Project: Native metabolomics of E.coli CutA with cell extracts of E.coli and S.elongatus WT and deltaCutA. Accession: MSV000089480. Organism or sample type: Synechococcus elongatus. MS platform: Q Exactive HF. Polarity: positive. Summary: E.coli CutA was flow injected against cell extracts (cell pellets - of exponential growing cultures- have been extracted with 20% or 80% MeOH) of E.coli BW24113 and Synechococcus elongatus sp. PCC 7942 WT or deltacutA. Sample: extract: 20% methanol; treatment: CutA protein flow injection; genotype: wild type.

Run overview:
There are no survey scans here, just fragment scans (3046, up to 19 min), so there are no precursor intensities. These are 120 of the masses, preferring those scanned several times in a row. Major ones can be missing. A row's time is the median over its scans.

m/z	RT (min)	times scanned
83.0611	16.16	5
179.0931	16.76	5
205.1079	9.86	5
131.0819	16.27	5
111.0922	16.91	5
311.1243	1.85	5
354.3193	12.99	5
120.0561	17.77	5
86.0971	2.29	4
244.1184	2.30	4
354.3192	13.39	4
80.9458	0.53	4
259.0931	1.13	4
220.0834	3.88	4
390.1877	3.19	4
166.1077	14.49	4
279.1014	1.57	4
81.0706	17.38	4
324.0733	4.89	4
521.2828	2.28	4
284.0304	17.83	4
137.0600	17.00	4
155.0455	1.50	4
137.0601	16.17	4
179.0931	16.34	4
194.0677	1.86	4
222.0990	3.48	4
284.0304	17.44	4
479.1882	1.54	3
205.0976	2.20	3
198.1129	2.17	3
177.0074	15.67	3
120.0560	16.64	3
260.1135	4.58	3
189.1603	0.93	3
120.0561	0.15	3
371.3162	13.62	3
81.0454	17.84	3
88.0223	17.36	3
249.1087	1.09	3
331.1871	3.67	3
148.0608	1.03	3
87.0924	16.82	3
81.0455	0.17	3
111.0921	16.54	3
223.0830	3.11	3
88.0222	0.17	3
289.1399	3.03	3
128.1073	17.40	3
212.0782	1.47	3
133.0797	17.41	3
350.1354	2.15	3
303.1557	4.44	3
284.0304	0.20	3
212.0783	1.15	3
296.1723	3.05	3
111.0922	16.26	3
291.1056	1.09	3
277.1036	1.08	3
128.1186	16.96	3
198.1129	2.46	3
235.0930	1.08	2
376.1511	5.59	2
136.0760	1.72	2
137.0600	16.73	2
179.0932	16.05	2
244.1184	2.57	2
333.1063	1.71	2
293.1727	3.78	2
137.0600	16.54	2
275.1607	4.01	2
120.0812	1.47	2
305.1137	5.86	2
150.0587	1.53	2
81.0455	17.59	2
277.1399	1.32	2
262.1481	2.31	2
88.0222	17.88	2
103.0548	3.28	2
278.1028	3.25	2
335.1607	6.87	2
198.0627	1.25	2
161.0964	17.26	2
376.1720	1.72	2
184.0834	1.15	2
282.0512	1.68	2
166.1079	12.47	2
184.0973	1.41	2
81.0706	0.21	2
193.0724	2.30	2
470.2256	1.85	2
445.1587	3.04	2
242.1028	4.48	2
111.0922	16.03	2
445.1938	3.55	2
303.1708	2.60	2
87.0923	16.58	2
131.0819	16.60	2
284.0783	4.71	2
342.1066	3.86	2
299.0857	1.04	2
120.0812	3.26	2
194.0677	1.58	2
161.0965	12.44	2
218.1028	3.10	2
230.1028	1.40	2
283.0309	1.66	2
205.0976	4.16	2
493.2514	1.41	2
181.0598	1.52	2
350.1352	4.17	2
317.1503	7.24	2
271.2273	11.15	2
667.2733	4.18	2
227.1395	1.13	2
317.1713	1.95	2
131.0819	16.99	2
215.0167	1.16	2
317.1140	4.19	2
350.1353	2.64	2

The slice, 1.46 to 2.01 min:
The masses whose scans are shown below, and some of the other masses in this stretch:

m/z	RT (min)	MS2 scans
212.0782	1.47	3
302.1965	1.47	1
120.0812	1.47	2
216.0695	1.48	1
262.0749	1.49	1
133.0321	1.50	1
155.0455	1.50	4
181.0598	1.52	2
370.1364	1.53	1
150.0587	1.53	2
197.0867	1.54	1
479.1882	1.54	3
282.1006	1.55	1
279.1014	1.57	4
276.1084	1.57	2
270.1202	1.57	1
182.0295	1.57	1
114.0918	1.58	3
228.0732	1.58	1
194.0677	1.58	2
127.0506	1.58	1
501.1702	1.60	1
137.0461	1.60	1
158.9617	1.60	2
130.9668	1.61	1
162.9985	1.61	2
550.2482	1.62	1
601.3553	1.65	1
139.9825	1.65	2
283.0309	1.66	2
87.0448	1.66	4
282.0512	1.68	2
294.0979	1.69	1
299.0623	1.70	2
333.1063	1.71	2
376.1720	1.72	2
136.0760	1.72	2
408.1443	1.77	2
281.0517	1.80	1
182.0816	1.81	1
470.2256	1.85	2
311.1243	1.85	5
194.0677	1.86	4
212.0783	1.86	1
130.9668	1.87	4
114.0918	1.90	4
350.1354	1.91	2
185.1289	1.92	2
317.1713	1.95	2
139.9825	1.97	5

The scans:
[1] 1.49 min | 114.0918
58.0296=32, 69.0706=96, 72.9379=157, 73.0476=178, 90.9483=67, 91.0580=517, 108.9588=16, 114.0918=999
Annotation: Ion formula C6H12NO+; adduct and structure open.

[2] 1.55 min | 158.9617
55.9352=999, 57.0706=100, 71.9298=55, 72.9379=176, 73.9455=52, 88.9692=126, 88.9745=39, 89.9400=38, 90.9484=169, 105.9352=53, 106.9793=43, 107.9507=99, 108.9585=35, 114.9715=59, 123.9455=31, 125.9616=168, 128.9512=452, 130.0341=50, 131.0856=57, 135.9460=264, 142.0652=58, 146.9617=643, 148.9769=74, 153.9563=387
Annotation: Likely salt cluster ion. (p = 0.80)

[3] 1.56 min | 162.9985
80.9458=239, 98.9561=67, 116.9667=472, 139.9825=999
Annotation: Likely inorganic or metal-containing ion. (p = 0.80)

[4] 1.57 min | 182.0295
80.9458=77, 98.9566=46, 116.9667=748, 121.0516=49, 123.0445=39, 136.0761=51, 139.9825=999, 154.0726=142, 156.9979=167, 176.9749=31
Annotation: Likely inorganic or metal-containing ion. (p = 0.80)

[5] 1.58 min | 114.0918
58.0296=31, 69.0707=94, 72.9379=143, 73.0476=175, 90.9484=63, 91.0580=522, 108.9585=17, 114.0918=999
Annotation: Ion formula C6H12NO+; adduct and structure open.

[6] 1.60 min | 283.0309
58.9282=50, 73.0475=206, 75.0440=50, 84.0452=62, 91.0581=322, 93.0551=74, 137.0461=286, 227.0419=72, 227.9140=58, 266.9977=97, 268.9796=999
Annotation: Likely inorganic or metal-containing ion. This scan alone may not settle the call. (p = 0.78)

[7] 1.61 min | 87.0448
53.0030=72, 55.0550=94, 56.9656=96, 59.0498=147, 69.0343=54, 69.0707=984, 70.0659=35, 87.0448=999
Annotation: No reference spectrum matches. Formula: undetermined. Neutral losses: CO to 59.0498. Low-mass fragments fit 59.0498 C3H7O+.

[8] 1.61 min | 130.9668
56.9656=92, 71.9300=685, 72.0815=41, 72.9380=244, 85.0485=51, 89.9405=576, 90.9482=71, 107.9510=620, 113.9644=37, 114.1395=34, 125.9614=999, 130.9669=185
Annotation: Likely inorganic or metal-containing ion. (p = 0.80)

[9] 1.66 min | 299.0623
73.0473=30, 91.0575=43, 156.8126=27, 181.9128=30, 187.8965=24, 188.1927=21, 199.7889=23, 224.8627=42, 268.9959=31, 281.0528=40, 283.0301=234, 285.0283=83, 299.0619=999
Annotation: Likely metal adduct ion. (p = 0.52)

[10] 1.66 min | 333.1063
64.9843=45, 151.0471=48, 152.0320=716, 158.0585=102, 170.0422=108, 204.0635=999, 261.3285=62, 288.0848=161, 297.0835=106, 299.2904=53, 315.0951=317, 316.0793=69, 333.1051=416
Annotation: Tentatively Glutamyltyrosine, NC(CCC(=O)NC(Cc1ccc(O)cc1)C(=O)O)C(=O)O or a related isomer (C14H18N2O6, [M+Na]+). (p = 0.66). Likely class: Carboxylic acids and derivatives.
Chance of each structure for C14H18N2O6 [M+Na]+:
- Glutamyltyrosine, NC(CCC(=O)NC(Cc1ccc(O)cc1)C(=O)O)C(=O)O 13%
- NC(CCC(=O)OC(=O)C(N)Cc1ccc(O)cc1)C(=O)O 6%
- not listed 81%
Annotated peaks:
- m/z 333.1051 C14H18N2NaO6+ precursor
- m/z 288.0848 C13H15NNaO5+ (loss of CH3NO)
- m/z 204.0635 C9H11NNaO3+
- m/z 170.0422 C5H9NNaO4+
- m/z 158.0585 C8H9NNaO+
- m/z 152.0320 C5H7NNaO3+

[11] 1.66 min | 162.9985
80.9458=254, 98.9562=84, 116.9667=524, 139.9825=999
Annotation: Likely inorganic or metal-containing ion. (p = 0.80)

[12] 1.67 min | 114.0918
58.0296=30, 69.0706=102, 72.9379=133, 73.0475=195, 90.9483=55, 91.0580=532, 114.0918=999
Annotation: Ion formula C6H12NO+; adduct and structure open.

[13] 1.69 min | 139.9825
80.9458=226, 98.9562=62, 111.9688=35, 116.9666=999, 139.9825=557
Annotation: Likely inorganic or metal-containing ion. (p = 0.80)

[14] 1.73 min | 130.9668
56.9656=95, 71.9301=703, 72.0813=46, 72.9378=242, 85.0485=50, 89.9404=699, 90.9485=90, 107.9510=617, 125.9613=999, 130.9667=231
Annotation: Likely inorganic or metal-containing ion. (p = 0.80)

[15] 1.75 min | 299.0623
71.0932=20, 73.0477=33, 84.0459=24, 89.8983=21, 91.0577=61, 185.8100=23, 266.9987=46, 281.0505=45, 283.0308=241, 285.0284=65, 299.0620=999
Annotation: Likely metal adduct ion. (p = 0.52)

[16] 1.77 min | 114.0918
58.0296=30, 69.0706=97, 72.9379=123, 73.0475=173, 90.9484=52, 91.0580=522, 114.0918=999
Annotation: Ion formula C6H12NO+; adduct and structure open.

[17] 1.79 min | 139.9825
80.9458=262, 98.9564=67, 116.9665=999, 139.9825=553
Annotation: Likely inorganic or metal-containing ion. (p = 0.80)

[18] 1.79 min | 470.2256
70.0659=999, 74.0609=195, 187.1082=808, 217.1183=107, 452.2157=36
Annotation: Likely formula C20H31N5O8 ([M+H]+, ion C20H32N5O8+). (p = 0.88). Likely class: Polypeptides.
Chance of each structure for C20H31N5O8 [M+H]+:
- CC(NC(=O)C1CCCN1C(=O)C(NC(=O)C(C)NC(=O)C1CCC(=O)N1)C(C)O)C(=O)O (in silico) 16%
- not listed 84%
Annotated peaks:
- m/z 217.1183 C9H17N2O4+
- m/z 187.1082 C8H15N2O3+
- m/z 74.0609 C3H8NO+
- m/z 70.0659 C4H8N+

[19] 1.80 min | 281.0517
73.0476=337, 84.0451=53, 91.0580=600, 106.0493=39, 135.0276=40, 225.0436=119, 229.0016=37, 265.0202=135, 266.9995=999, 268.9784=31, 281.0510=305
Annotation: Likely siloxane background ion. (p = 0.95)

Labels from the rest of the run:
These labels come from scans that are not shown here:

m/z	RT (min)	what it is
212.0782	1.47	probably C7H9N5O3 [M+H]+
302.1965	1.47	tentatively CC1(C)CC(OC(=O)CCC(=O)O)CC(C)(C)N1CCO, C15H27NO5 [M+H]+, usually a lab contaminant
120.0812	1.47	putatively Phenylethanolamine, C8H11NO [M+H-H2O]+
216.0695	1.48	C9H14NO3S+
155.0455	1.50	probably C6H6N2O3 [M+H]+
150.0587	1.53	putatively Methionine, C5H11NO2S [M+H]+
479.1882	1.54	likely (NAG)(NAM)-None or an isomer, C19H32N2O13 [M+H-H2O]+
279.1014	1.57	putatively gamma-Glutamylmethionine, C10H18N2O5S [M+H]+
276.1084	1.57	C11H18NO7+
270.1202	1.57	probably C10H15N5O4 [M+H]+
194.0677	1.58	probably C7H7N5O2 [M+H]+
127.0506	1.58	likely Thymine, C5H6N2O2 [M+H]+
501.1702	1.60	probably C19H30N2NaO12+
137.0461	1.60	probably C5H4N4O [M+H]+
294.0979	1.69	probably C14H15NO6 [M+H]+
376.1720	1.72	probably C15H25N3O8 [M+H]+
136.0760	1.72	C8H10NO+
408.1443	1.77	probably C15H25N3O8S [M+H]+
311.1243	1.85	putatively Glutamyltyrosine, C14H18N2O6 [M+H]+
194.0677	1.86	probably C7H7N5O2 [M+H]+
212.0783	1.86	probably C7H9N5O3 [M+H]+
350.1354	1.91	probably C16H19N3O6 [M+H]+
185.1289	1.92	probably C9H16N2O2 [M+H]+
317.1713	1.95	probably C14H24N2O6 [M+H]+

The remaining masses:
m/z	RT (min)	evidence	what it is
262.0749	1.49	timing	probably [M+H-NH3]+ of the molecule that gives 279.1014 (putatively gamma-Glutamylmethionine)
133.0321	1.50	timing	probably [M+H-NH3]+ of the molecule that gives 150.0587 (putatively Methionine)
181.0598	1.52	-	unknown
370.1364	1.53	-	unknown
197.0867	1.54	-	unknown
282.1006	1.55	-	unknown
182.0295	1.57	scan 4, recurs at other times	probably an inorganic or metal-containing ion (perhaps background, or a peak's tail)
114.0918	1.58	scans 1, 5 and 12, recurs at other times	probably C6H12NO+ (perhaps background, or a peak's tail)
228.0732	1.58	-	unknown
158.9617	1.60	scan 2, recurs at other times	probably a salt cluster ion (perhaps background, or a peak's tail)
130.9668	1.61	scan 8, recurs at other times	probably an inorganic or metal-containing ion (perhaps background, or a peak's tail)
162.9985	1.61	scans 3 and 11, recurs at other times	probably an inorganic or metal-containing ion (perhaps background, or a peak's tail)
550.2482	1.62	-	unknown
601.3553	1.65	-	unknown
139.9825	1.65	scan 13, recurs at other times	probably an inorganic or metal-containing ion (perhaps background, or a peak's tail)
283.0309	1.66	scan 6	probably an inorganic or metal-containing ion
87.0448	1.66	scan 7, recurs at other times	unknown (perhaps background, or a peak's tail)
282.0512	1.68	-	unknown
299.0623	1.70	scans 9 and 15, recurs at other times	probably a metal adduct ion (perhaps background, or a peak's tail)
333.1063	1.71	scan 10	tentatively Glutamyltyrosine or an isomer, C14H18N2O6 [M+Na]+
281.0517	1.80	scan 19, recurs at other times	probably a siloxane background ion (perhaps background, or a peak's tail)
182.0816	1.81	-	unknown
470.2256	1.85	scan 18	probably C20H31N5O8 [M+H]+
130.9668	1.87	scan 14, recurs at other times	probably an inorganic or metal-containing ion (perhaps background, or a peak's tail)
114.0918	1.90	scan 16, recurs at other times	probably C6H12NO+ (perhaps background, or a peak's tail)
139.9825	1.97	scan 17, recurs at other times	probably an inorganic or metal-containing ion (perhaps background, or a peak's tail)

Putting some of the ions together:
- At 1.53 min, 2 masses probably come from one molecule, putatively Methionine (C5H11NO2S): 150.0587 [M+H]+ and 133.0321 [M+H-NH3]+.
- At 1.57 min, 2 masses probably come from one molecule, putatively gamma-Glutamylmethionine (C10H18N2O5S): 279.1014 [M+H]+ and 262.0749 [M+H-NH3]+.